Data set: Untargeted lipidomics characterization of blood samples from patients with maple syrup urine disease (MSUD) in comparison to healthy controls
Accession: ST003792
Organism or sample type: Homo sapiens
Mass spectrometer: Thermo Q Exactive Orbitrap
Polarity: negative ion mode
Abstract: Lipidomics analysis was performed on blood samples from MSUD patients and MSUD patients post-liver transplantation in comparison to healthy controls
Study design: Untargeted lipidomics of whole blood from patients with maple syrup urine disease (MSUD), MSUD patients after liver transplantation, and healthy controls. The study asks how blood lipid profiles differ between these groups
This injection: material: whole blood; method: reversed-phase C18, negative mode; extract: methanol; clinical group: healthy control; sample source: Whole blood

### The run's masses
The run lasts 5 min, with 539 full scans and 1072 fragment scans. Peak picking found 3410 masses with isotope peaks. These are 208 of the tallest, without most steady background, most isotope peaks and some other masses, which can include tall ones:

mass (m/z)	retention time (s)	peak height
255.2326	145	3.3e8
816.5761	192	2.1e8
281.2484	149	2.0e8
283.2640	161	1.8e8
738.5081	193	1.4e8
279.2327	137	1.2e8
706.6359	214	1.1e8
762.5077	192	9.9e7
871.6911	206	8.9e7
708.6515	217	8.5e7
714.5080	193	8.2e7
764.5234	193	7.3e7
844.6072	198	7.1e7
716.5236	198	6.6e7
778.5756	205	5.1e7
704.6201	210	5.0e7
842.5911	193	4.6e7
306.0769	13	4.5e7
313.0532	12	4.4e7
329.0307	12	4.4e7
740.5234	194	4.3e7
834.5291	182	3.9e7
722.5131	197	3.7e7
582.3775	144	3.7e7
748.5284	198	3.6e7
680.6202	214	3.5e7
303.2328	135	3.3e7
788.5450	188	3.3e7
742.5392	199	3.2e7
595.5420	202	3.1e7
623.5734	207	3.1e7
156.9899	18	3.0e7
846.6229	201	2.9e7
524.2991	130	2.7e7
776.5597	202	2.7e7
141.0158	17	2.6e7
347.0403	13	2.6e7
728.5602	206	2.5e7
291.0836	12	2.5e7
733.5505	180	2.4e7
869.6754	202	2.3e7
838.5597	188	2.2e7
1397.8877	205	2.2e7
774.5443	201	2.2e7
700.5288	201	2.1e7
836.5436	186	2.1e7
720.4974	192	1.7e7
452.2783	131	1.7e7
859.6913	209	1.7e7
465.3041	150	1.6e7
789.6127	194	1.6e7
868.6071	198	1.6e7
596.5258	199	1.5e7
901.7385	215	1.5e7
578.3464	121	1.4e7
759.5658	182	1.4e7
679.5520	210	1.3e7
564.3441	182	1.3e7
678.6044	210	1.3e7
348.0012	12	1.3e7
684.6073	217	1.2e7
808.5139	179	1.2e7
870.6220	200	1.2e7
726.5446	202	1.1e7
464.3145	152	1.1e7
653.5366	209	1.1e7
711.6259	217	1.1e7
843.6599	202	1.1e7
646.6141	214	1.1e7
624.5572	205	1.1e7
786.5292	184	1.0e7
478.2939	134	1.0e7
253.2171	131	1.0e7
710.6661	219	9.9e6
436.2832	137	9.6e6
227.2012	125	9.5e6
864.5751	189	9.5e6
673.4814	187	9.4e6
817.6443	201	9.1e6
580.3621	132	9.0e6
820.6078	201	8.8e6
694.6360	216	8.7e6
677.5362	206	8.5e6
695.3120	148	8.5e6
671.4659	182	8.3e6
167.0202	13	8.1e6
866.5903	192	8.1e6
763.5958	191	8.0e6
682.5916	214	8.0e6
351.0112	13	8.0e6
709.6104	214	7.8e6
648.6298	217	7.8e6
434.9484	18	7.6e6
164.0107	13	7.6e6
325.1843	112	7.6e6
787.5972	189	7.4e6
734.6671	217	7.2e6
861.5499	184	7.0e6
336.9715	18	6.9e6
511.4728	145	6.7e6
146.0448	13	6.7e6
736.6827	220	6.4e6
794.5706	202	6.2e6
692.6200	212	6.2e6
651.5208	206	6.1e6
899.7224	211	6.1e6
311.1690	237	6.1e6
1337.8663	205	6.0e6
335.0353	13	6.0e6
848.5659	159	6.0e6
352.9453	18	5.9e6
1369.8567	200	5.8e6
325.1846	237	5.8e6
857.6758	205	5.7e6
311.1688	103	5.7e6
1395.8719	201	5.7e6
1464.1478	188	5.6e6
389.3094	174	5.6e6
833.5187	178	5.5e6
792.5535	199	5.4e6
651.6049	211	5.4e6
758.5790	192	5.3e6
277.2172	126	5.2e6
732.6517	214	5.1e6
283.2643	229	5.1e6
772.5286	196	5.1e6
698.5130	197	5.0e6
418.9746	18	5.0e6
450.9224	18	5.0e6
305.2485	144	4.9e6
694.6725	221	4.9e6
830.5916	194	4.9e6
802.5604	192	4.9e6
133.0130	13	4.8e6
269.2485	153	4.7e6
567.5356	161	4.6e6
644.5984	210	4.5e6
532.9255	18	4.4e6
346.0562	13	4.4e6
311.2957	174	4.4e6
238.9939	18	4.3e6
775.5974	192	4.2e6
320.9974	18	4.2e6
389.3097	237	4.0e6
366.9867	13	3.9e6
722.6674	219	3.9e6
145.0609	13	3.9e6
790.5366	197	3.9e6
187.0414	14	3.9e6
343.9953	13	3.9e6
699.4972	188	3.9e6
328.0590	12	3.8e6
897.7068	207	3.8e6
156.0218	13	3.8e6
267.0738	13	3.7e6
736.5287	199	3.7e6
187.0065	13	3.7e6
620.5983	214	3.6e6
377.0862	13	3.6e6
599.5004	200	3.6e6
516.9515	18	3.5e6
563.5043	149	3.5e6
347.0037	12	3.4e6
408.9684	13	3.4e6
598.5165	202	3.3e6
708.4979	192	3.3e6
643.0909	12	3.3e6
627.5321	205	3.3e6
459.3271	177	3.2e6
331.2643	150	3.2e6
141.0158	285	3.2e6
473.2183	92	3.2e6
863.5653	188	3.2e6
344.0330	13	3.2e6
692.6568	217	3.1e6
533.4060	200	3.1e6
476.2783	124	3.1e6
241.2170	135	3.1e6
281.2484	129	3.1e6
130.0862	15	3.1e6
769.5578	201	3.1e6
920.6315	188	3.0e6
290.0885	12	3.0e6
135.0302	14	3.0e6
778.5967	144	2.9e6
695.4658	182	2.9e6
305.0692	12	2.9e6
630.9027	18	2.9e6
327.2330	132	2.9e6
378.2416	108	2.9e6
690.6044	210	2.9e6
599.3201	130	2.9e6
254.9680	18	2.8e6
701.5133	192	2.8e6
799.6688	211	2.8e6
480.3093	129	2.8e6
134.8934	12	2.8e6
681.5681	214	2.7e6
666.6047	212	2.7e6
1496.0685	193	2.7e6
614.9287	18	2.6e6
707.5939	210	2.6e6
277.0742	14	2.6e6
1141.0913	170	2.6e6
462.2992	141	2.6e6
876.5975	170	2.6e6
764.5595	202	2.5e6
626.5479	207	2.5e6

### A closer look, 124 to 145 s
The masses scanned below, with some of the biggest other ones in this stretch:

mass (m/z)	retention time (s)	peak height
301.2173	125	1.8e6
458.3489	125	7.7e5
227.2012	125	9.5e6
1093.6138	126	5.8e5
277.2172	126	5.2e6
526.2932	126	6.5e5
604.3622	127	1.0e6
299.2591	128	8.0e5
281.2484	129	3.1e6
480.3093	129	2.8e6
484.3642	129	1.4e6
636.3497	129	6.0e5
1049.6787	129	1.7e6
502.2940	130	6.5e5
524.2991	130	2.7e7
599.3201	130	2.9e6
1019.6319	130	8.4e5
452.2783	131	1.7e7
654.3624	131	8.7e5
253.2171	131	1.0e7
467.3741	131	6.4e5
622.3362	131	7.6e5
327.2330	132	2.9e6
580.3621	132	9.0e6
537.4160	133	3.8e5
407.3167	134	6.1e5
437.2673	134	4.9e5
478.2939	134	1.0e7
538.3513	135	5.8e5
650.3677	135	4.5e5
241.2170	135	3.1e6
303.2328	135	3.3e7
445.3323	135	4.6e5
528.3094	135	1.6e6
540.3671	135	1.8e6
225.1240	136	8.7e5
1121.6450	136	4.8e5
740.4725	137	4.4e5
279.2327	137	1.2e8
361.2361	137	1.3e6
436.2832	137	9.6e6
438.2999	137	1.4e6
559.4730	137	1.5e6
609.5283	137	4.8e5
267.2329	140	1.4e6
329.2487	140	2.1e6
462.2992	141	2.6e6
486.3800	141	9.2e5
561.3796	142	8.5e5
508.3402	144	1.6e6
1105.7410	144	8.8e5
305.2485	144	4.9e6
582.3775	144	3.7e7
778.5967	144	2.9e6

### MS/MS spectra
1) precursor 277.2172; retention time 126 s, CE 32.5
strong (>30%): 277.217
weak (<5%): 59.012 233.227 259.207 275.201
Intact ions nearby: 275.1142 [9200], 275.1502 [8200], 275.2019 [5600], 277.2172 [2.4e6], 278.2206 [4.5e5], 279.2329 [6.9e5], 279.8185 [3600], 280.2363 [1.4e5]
Tentative composition C18H29O2-. A better scan would help confirm this.

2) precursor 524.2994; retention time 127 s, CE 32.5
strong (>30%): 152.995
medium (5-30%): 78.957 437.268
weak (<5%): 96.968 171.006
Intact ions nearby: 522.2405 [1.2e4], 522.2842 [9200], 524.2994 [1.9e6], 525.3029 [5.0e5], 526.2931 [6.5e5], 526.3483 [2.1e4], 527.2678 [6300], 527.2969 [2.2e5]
Likely the lipid LPS 18:0 (C24H48NO9P, [M-H]-).
Peaks:
  m/z 152.995 C3H6O5P-
  m/z 171.006 C3H8O6P-

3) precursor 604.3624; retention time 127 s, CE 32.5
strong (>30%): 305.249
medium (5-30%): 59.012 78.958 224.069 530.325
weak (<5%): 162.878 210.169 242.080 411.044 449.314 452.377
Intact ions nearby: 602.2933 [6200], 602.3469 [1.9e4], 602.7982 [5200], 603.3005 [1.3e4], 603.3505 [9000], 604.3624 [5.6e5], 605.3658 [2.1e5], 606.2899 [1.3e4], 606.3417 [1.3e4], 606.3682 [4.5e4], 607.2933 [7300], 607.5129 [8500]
Ion C30H55NO9P-, likely [M+CH3COO]- of C28H52NO7P; structure open. Class: Glycerophospholipids.
Peaks:
  m/z 224.069 C7H15NO5P-
  m/z 305.249 C20H33O2-
  m/z 530.325 C27H49NO7P- (loss of C3H6O2)

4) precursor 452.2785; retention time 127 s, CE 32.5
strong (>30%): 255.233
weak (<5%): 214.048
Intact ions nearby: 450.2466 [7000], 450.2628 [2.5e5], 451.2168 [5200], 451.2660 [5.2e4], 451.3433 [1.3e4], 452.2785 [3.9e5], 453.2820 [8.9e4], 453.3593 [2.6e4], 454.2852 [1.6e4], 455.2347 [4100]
Level 3: LPE 16:0 | C21H44NO7P | [M-H]-.
Peaks:
  m/z 255.233 C16H31O2-

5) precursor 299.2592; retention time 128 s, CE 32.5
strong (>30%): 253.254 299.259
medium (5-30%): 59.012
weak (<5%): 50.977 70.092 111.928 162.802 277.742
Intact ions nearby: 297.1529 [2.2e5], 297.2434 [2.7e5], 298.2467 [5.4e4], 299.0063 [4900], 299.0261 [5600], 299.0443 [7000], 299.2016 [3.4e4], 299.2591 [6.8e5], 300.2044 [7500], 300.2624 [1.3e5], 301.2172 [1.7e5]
The ion is C18H35O3-. Class: Fatty Acyls.
Peaks:
  m/z 253.254 C17H33O- (loss of CH2O2)
  m/z 299.259 C18H35O3- (precursor)

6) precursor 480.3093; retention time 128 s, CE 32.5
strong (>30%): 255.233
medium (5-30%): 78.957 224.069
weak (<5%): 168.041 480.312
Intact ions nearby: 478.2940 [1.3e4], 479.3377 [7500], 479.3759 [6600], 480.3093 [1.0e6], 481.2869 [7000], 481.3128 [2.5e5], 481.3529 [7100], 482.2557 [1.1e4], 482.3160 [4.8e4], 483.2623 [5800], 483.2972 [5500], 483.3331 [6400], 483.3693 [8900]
Ion C23H47NO7P-, likely [M-H]- of C23H48NO7P; structure open. Class: Glycerophospholipids.
Peaks:
  m/z 224.069 C7H15NO5P-
  m/z 255.233 C16H31O2-
  m/z 480.312 C23H47NO7P- (precursor)

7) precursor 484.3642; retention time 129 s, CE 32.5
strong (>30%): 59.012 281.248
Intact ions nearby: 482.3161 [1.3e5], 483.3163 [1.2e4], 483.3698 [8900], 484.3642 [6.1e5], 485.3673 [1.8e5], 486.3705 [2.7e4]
Tentative composition C27H50NO6-.
Peaks:
  m/z 281.248 C18H33O2-

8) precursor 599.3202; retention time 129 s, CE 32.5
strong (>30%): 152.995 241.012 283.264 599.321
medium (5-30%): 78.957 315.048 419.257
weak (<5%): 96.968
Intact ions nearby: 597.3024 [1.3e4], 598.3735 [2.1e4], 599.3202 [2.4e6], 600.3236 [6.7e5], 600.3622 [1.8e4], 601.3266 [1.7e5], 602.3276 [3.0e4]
LPI 18:0, C27H53O12P, [M-H]-; lysophosphatidylinositol by its class-specific fragments. Branching and the place of the chain on the backbone are not determined.
Peaks:
  m/z 152.995 C3H6O5P-
  m/z 241.012 C6H10O8P-
  m/z 283.264 C18H35O2-
  m/z 315.048 C9H16O10P-
  m/z 599.321 C27H52O12P- (precursor)

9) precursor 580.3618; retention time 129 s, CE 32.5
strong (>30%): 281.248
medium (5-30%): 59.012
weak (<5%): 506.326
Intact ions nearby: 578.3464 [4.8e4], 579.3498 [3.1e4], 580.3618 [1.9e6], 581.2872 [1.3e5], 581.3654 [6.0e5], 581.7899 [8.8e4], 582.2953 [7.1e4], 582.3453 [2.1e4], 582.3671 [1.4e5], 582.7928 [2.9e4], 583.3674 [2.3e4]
A weak lead: LPC 18:1, C26H52NO7P, [M+CH3COO]-.
Peaks:
  m/z 281.248 C18H33O2-

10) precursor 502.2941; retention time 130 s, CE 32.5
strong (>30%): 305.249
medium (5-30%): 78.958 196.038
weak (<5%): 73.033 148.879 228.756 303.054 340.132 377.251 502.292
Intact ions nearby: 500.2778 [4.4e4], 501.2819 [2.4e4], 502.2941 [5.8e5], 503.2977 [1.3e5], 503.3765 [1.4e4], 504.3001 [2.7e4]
LPE 20:3, C25H46NO7P, [M-H]-; lysophosphatidylethanolamine by its class-specific fragments. Double-bond position and branching are not determined.
Peaks:
  m/z 196.038 C5H11NO5P-
  m/z 305.249 C20H33O2-
  m/z 502.292 C25H45NO7P- (precursor)

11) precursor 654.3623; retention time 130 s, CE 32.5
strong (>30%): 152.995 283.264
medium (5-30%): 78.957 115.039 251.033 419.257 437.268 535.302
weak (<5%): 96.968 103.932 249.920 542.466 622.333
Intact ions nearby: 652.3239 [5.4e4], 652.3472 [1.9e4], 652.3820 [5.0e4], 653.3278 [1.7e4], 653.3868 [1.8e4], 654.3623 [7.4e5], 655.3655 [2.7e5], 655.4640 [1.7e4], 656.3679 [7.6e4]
A weak lead: PS 23:0, C29H56NO10P, [M+HCOO]-.
Peaks:
  m/z 152.995 C3H6O5P-
  m/z 251.033 C8H12O7P-
  m/z 283.264 C18H35O2-
  m/z 535.302 C26H48O9P-

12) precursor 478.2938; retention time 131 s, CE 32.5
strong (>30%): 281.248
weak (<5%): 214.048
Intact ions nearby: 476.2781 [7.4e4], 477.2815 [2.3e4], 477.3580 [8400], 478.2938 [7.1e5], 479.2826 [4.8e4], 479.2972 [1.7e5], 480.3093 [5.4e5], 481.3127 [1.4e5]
LPE 18:1, C23H46NO7P, [M-H]-; lysophosphatidylethanolamine by its class-specific fragments.
Peaks:
  m/z 281.248 C18H33O2-

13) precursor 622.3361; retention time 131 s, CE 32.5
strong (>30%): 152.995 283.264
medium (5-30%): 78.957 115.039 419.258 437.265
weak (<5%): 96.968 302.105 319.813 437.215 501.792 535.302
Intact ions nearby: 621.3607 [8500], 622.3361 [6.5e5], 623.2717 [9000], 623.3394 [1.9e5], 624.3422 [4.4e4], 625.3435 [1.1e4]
A weak lead: PS 23:1;O, C29H54NO11P, [M-H]-.
Peaks:
  m/z 152.995 C3H6O5P-
  m/z 283.264 C18H35O2-
  m/z 437.265 C21H42O7P-
  m/z 535.302 C26H48O9P- (loss of C3H5NO2)

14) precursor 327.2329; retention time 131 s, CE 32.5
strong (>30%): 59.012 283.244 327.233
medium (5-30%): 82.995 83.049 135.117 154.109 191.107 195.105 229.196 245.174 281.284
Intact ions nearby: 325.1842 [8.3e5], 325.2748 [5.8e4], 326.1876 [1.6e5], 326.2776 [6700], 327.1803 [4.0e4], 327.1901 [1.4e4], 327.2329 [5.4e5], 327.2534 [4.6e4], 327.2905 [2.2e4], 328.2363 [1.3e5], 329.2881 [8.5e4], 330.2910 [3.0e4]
The ion is C22H31O2-. A better scan would help confirm this.

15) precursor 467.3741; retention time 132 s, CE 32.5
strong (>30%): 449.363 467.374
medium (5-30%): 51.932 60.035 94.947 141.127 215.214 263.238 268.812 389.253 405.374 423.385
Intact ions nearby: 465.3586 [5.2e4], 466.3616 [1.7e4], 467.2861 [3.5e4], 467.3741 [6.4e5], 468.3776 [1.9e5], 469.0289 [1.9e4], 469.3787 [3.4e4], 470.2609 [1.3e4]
Tentative composition C28H51O5-. The call may need more than this one scan.
Peaks:
  m/z 263.238 C18H31O-
  m/z 405.374 C27H49O2- (loss of CH2O3)
  m/z 449.363 C28H49O4- (loss of H2O)
  m/z 467.374 C28H51O5- (precursor)

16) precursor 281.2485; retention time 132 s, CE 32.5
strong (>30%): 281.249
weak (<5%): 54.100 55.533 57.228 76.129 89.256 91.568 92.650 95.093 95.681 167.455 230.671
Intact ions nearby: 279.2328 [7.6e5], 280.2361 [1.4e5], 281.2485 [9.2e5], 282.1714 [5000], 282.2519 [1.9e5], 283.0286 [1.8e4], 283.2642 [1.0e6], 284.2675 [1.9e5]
Tentative composition C18H33O2-. Possibly formed in the source.

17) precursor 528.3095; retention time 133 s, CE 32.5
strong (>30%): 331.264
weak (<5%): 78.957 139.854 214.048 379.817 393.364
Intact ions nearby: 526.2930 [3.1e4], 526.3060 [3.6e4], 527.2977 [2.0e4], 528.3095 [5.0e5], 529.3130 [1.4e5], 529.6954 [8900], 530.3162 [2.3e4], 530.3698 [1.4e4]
lysophosphatidylethanolamine; LPE 22:4; C27H48NO7P; [M-H]-. Double-bond position and branching are not determined.
Peaks:
  m/z 214.048 C5H13NO6P-
  m/z 331.264 C22H35O2-

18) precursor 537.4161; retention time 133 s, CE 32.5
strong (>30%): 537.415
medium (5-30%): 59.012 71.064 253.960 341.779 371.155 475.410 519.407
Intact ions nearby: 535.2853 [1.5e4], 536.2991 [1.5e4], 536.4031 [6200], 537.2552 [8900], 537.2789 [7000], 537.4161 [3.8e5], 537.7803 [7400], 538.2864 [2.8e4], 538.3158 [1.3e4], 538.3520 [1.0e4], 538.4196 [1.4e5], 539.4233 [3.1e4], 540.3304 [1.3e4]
Tentative composition C32H57O6-. A better scan would help confirm this.

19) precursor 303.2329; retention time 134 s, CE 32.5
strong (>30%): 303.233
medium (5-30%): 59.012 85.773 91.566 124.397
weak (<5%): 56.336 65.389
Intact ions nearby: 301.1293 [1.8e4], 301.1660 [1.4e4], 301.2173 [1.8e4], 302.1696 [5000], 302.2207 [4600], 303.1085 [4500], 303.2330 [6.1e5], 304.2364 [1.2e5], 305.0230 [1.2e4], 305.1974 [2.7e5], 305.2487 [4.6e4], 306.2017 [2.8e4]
The ion is C20H31O2-. A better scan would help confirm this.

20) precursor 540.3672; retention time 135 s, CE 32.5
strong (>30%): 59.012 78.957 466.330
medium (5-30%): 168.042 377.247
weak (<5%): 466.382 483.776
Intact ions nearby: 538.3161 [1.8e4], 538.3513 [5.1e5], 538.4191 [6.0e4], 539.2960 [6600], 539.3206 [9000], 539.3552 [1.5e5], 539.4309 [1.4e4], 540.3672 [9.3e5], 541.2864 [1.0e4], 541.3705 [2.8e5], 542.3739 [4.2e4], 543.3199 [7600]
A weak lead: PC O-16:0, C24H52NO6P, [M+CH3COO]-.
Peaks:
  m/z 168.042 C4H11NO4P-
  m/z 466.330 C23H49NO6P- (loss of C3H6O2)

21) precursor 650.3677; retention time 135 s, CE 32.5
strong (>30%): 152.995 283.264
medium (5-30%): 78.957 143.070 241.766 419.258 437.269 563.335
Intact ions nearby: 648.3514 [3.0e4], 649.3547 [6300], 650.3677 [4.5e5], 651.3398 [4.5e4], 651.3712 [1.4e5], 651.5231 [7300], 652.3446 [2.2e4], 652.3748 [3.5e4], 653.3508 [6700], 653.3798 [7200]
A weak lead: PS 25:1;O, C31H58NO11P, [M-H]-.
Peaks:
  m/z 143.070 C7H11O3-
  m/z 152.995 C3H6O5P-
  m/z 283.264 C18H35O2-
  m/z 437.269 C28H37O4-
  m/z 563.335 C28H52O9P- (loss of C3H5NO2)

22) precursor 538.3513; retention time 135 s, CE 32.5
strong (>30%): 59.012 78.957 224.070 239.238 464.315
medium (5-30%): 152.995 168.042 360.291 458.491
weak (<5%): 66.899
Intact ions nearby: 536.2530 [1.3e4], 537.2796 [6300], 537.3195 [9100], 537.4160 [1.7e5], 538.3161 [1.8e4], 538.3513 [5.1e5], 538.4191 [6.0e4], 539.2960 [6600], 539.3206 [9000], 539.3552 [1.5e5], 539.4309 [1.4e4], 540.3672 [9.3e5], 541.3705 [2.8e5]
A weak lead: LPC O-16:1, C24H50NO6P, [M+CH3COO]-.
Peaks:
  m/z 152.995 C3H6O5P-
  m/z 168.042 C4H11NO4P-
  m/z 224.070 C7H15NO5P-
  m/z 239.238 C16H31O-
  m/z 464.315 C23H47NO6P- (loss of C3H6O2)

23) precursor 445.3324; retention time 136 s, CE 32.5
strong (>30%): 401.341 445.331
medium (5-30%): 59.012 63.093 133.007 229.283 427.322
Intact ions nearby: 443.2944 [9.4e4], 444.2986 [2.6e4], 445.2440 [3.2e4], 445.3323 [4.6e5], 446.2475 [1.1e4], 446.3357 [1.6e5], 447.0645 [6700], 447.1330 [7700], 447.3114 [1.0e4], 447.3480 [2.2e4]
The ion is C28H45O4-.

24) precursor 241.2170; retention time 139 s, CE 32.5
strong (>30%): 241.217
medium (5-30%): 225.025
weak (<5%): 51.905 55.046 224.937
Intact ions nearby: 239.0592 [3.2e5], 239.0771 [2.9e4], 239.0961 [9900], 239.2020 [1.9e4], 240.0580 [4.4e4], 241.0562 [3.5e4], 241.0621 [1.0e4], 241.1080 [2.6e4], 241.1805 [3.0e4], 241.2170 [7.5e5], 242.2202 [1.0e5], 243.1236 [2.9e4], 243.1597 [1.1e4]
Tentative composition C15H29O2-.

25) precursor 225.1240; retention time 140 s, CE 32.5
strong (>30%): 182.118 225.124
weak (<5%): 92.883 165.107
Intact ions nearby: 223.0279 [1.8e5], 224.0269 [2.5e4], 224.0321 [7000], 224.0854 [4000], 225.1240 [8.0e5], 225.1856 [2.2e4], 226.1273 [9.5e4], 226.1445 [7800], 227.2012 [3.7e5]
Tentative composition C11H17N2O3-.
Candidates for C11H18N2O3 [M-H]-, with the chance of each:
  pentobarbital, CCCC(C)C1(CC)C(=O)NC(=O)NC1=O 0.11
  something else 0.89
Peaks:
  m/z 182.118 C10H16NO2- (loss of HNCO)
  m/z 225.124 C11H17N2O3- (precursor)

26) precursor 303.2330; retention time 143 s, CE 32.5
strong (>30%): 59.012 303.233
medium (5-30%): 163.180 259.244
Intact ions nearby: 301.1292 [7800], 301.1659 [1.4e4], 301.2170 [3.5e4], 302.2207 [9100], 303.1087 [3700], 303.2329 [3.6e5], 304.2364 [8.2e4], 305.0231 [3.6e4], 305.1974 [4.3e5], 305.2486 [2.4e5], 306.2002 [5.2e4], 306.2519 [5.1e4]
The ion is C20H31O2-. A better scan would help confirm this.

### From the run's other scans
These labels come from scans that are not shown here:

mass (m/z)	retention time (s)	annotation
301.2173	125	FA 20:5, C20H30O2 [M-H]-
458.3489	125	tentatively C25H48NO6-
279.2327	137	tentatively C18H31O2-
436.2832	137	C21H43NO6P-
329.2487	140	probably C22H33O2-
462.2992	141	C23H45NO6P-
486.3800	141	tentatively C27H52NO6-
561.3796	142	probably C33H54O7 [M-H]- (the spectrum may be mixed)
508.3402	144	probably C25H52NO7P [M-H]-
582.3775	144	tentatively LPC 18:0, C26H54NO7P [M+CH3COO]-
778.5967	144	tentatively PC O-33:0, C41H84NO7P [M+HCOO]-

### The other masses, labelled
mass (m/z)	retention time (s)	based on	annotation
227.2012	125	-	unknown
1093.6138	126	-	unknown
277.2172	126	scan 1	tentatively C18H29O2-
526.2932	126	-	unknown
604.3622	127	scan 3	probably C28H52NO7P [M+CH3COO]-
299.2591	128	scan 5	C18H35O3-
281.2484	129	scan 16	tentatively C18H33O2-
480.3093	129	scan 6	probably C23H48NO7P [M-H]-
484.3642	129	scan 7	tentatively C27H50NO6-
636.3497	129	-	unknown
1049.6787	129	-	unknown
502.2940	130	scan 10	LPE 20:3, C25H46NO7P [M-H]-
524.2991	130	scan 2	likely LPS 18:0, C24H48NO9P [M-H]-
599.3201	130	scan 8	LPI 18:0, C27H53O12P [M-H]-
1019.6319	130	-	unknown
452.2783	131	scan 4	LPE 16:0, C21H44NO7P [M-H]-
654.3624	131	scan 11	tentatively PS 23:0, C29H56NO10P [M+HCOO]-
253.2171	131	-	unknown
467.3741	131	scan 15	tentatively C28H51O5-
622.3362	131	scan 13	tentatively PS 23:1;O, C29H54NO11P [M-H]-
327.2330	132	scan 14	probably C22H31O2-
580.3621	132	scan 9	tentatively LPC 18:1, C26H52NO7P [M+CH3COO]-
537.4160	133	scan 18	tentatively C32H57O6-
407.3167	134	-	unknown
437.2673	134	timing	probably an in-source fragment of the molecule that gives 650.3677 (tentatively PS 25:1;O)
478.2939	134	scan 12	LPE 18:1, C23H46NO7P [M-H]-
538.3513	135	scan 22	tentatively LPC O-16:1, C24H50NO6P [M+CH3COO]-
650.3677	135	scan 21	tentatively PS 25:1;O, C31H58NO11P [M-H]-
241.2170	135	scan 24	tentatively C15H29O2-
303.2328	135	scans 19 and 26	probably C20H31O2-
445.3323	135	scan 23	probably C28H45O4-
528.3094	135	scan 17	LPE 22:4, C27H48NO7P [M-H]-
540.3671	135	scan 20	tentatively PC O-16:0, C24H52NO6P [M+CH3COO]-
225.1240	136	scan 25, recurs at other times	tentatively C11H17N2O3- (perhaps background, or a peak's tail)
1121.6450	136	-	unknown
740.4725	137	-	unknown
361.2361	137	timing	probably [M-H+CH3COONa]- of the molecule that gives 279.2327 (tentatively C18H32O2)
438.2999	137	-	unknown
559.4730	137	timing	probably [2M-H]- of the molecule that gives 279.2327 (tentatively C18H32O2)
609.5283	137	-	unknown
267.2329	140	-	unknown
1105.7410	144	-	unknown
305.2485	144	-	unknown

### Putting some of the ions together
- At 135 s, 2 masses probably come from one molecule, tentatively PS 25:1;O (C31H58NO11P): 650.3677 [M-H]- and 437.2673 fragment.
- At 137 s, 3 masses probably come from one molecule, C18H32O2: 279.2327 [M-H]-, 361.2361 [M-H+CH3COONa]- and 559.4730 [2M-H]-.